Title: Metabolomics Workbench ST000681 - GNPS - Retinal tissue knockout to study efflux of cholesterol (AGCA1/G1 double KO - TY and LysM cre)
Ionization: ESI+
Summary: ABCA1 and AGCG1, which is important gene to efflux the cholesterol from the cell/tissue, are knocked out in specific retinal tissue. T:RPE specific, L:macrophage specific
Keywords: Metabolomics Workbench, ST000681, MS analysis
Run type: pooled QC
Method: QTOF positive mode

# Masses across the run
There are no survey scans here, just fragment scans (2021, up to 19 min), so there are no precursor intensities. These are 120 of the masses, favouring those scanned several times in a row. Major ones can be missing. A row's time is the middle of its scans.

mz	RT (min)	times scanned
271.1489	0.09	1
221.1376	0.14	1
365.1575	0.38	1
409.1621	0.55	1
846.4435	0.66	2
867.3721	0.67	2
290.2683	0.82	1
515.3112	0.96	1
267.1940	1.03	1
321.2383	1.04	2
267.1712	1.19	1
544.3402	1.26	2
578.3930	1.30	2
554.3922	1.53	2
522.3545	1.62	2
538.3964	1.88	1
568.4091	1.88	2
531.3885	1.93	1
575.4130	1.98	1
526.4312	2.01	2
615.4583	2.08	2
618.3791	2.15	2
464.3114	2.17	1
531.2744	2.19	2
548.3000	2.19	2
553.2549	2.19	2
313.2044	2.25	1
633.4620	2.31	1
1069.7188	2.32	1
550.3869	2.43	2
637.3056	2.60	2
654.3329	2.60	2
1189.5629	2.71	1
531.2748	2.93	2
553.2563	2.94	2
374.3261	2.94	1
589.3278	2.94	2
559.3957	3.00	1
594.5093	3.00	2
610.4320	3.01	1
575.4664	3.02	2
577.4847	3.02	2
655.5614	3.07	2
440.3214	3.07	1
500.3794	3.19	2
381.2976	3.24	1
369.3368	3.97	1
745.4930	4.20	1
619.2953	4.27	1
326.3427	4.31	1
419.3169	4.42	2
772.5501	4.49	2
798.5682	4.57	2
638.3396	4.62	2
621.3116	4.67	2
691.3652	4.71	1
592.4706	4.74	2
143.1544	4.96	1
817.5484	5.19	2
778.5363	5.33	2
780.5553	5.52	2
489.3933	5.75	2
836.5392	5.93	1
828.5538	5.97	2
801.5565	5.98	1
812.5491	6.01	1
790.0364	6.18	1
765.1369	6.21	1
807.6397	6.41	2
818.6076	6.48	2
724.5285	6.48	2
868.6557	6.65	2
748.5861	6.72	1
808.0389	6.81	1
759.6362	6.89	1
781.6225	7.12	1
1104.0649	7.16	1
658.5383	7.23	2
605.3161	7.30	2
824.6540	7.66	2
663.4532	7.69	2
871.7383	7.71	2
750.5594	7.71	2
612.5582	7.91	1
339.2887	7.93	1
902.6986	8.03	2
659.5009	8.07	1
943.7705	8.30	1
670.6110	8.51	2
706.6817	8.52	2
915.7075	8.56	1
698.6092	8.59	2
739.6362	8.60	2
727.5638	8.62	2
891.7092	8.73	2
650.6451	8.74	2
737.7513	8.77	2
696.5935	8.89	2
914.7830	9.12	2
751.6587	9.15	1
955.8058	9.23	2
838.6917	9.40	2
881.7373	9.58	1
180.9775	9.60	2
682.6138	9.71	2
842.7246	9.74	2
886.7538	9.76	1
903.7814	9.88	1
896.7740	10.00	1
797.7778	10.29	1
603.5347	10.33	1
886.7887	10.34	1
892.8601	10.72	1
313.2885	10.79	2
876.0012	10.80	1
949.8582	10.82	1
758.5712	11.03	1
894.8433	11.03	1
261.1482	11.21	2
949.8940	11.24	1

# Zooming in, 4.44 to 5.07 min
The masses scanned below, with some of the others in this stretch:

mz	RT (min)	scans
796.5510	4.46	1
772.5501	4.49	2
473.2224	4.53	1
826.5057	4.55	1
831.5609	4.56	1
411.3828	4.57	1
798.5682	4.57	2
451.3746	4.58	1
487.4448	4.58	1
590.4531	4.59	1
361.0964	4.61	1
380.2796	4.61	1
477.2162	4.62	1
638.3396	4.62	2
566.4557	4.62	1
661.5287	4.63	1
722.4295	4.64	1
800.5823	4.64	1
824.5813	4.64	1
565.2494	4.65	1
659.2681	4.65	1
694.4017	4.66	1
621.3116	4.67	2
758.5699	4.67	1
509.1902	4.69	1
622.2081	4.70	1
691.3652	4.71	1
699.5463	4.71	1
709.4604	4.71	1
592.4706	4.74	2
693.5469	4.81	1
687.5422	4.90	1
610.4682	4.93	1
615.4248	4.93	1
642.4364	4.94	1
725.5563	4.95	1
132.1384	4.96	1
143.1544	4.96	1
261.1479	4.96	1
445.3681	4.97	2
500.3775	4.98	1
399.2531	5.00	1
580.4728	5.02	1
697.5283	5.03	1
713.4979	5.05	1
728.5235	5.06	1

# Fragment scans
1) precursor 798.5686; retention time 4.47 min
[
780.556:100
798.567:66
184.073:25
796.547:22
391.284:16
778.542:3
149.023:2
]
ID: Likely formula C44H80NO9P ([M+H]+, ion C44H81NO9P+). Class: Glycerophospholipids.
Peak formulas, by exact mass:
798.567 precursor
780.556 C44H79NO8P+
391.284 C24H39O4+
184.073 C5H15NO4P+

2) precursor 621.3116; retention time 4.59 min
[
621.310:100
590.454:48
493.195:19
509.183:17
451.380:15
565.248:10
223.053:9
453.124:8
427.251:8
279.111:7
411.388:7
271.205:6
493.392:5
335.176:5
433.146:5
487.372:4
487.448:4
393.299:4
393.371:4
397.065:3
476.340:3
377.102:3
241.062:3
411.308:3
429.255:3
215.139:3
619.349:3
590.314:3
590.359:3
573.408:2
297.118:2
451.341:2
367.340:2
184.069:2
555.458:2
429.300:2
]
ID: The ion is C33H51O7P2+. This scan alone may not settle the call.

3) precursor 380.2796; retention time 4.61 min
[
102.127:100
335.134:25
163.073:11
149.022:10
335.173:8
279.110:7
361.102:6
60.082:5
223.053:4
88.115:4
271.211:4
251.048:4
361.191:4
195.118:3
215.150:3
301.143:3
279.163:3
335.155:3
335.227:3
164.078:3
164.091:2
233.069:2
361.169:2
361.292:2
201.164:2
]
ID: Best ion formula, uncertain: C22H38NO4+. Class: Benzene and substituted derivatives.
Peak formulas, by exact mass:
149.022 C8H5O3+
102.127 C6H16N+

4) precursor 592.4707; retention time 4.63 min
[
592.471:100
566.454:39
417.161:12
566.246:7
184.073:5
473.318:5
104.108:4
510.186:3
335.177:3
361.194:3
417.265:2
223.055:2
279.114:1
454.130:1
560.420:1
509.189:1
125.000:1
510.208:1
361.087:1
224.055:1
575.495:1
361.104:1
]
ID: Best ion formula, uncertain: C32H67NO6P+.
Peak formulas, by exact mass:
592.471 precursor
566.454 C30H65NO6P+
184.073 C5H15NO4P+
104.108 C5H14NO+

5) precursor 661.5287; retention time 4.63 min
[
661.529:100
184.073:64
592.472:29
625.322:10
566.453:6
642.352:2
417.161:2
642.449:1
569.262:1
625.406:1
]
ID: Fragments are those of a sphingomyelin. Mass fits SM 31:1;O2, C36H73N2O6P, as [M+H]+.
Peak formulas, by exact mass:
661.529 precursor
566.453 C30H65NO6P+
184.073 C5H15NO4P+

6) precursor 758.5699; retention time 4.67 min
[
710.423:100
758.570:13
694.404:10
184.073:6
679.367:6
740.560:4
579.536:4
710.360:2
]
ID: Best ion formula, uncertain: C42H81NO8P+. Much of the strong signal is not assigned to this ion.

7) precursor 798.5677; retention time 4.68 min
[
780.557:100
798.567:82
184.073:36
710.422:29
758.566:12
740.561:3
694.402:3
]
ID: Probably PC 36:4;O, C44H80NO9P, as [M+H]+.
Peak formulas, by exact mass:
798.567 precursor
780.557 C44H79NO8P+
184.073 C5H15NO4P+

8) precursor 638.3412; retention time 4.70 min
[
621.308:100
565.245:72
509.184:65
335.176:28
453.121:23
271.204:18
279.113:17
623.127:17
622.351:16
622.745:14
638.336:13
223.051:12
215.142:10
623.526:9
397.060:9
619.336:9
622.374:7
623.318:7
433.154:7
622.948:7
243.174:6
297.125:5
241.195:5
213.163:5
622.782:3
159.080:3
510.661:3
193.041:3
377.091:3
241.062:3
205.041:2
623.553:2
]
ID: Best ion formula, uncertain: C33H54NO7P2+.
Structure candidates for C33H50O7P2 [M+NH4]+, most likely first:
CC(C)(C)c1ccc(OP2OCC3(CO2)COP(=O)(Oc2ccc(C(C)(C)C)cc2C(C)(C)C)OC3)c(C(C)(C)C)c1, p=39%
not listed, p=61%
Peak formulas, by exact mass:
638.336 precursor
621.308 C33H51O7P2+
565.245 C29H43O7P2+
509.184 C25H35O7P2+
453.121 C21H27O7P2+
433.154 C19H31O7P2+
397.060 C17H19O7P2+
271.204 C19H27O+
243.174 C17H23O+
241.195 C18H25+
215.142 C15H19O+
213.163 C16H21+

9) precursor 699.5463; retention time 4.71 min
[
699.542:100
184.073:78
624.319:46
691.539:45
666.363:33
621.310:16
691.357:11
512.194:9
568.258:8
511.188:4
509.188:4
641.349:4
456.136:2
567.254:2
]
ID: [M+H]+ of SM 34:3;O2, C39H75N2O6P (rule-based lipid annotation).
Peak formulas, by exact mass:
699.542 precursor
184.073 C5H15NO4P+

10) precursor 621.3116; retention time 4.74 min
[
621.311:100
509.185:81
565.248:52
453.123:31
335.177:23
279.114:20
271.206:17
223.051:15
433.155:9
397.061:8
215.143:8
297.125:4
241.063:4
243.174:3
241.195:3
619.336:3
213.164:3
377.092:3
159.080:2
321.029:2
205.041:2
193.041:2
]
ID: Likely formula C33H50O7P2 ([M+H]+, ion C33H51O7P2+). Class: Benzene and substituted derivatives.
Peak formulas, by exact mass:
621.311 precursor
565.248 C29H43O7P2+
509.185 C25H35O7P2+
453.123 C21H27O7P2+
433.155 C19H31O7P2+
397.061 C17H19O7P2+
271.206 C19H27O+
243.174 C17H23O+
241.195 C18H25+
223.051 C11H12O3P+
215.143 C15H19O+

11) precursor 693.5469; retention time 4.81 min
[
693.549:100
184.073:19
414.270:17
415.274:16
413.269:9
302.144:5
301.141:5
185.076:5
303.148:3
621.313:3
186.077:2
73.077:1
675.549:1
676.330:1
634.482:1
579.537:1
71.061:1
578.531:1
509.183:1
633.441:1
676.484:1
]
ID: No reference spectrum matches. No formula scored well. By mass alone: 73.077 C3H9N2+, 71.061 C3H7N2+.

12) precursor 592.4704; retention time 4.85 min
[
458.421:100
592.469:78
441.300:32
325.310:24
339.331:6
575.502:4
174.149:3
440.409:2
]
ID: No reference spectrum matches. Formula candidates: C34H62N3O5+ 0.15.

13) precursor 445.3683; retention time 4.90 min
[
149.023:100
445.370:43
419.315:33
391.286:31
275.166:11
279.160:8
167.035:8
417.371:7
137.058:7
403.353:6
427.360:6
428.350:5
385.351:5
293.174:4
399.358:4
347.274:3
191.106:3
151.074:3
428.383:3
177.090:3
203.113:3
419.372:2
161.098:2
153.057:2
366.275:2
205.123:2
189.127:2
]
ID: Best ion formula, uncertain: C29H49O3+.
Peak formulas, by exact mass:
445.370 precursor
417.371 C28H49O2+
275.166 C17H23O3+
149.023 C8H5O3+
137.058 C8H9O2+

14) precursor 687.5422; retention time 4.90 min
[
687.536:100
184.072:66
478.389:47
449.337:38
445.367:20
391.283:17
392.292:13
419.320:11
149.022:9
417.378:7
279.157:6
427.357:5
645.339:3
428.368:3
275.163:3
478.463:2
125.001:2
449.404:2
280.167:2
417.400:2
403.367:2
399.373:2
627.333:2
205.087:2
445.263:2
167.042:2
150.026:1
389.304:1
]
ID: [M+H]+ of SM 33:2;O2, C38H75N2O6P (rule-based lipid annotation).
Peak formulas, by exact mass:
687.536 precursor
449.337 C24H50O5P+
392.292 C20H43NO4P+
184.072 C5H15NO4P+
149.022 C8H5O3+

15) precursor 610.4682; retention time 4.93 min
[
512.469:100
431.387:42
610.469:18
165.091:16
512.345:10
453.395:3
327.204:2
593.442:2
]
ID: Best ion formula, uncertain: C35H64NO7+. Class: Prenol lipids.
Peak formulas, by exact mass:
610.469 precursor
512.469 C31H62NO4+
431.387 C29H51O2+
165.091 C10H13O2+

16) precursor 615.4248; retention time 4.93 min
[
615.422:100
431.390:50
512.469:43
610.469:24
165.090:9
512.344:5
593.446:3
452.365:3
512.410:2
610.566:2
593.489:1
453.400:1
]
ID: Best ion formula, uncertain: C35H60NaO7+. This ion alone may not settle the call.

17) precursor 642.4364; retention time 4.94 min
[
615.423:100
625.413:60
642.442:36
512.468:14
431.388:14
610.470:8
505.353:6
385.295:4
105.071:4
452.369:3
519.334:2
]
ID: Formula only (level 4): ion C35H62N3NaO4P+; adduct uncertain.
Peak formulas, by exact mass:
642.442 precursor
625.413 C35H59N2NaO4P+
615.423 C34H61N2NaO4P+

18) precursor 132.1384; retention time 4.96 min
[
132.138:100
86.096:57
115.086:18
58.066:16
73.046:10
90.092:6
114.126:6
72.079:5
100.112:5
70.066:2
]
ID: Likely formula C7H17NO ([M+H]+, ion C7H18NO+). Class: Organonitrogen compounds.
Peak formulas, by exact mass:
132.138 precursor
114.126 C7H16N+
100.112 C6H14N+
90.092 C4H12NO+
86.096 C5H12N+
58.066 C3H8N+

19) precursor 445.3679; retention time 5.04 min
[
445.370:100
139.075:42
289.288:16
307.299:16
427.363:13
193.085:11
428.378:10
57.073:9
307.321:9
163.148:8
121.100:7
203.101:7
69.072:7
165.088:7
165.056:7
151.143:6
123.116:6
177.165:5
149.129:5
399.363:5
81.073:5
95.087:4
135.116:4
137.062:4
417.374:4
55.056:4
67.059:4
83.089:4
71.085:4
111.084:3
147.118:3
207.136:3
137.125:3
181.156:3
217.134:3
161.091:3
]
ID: The ion is C29H49O3+.
Peak formulas, by exact mass:
445.370 precursor
417.374 C28H49O2+
399.363 C28H47O+
307.299 C21H39O+
289.288 C21H37+
207.136 C13H19O2+
193.085 C11H13O3+
165.056 C9H9O3+
163.148 C12H19+
139.075 C8H11O2+
135.116 C10H15+
123.116 C9H15+
121.100 C9H13+
71.085 C5H11+

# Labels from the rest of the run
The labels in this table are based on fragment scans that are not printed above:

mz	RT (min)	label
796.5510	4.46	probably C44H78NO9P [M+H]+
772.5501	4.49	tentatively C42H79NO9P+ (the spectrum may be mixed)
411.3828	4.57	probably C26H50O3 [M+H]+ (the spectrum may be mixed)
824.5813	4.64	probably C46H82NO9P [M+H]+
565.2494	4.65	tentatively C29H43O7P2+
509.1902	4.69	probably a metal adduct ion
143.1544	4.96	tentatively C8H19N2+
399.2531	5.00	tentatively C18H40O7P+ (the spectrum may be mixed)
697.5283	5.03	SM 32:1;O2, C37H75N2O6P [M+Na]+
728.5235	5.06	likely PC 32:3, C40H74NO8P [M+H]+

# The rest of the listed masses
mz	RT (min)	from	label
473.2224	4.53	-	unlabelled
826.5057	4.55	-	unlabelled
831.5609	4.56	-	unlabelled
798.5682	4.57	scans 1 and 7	likely PC 36:4;O, C44H80NO9P [M+H]+
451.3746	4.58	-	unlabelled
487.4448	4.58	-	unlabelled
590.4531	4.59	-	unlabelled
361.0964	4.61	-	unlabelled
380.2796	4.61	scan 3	tentatively C22H38NO4+
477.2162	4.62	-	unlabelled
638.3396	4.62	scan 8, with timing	probably [M+NH4]+ of the molecule that gives 621.3116 (C33H50O7P2)
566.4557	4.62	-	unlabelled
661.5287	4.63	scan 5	SM 31:1;O2, C36H73N2O6P [M+H]+
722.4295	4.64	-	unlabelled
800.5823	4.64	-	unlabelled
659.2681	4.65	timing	probably [M+K]+ of the molecule that gives 621.3116 (C33H50O7P2)
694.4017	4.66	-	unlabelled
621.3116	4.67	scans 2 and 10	probably C33H50O7P2 [M+H]+
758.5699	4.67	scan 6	tentatively C42H81NO8P+ (the spectrum may be mixed)
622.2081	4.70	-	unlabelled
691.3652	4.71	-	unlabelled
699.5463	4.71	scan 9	SM 34:3;O2, C39H75N2O6P [M+H]+
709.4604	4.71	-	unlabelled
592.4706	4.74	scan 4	tentatively C32H67NO6P+
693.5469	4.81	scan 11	unlabelled
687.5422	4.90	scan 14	SM 33:2;O2, C38H75N2O6P [M+H]+
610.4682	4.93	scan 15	tentatively C35H64NO7+
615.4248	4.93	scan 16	tentatively C35H60NaO7+
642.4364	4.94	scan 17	C35H62N3NaO4P+
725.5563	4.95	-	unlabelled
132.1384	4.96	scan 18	probably C7H17NO [M+H]+
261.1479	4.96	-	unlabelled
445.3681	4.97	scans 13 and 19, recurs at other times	tentatively C29H49O3+ (perhaps background, or a peak's tail)
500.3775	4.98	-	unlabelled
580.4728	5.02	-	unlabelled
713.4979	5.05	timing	probably [M+K]+ of the molecule that gives 697.5283 (SM 32:1;O2)

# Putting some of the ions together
- At 4.67 min, 3 masses probably come from one molecule, C33H50O7P2: 621.3116 [M+H]+, 638.3396 [M+NH4]+ and 659.2681 [M+K]+.
- At 5.03 min, 2 masses probably come from one molecule, SM 32:1;O2 (C37H75N2O6P): 697.5283 [M+Na]+ and 713.4979 [M+K]+.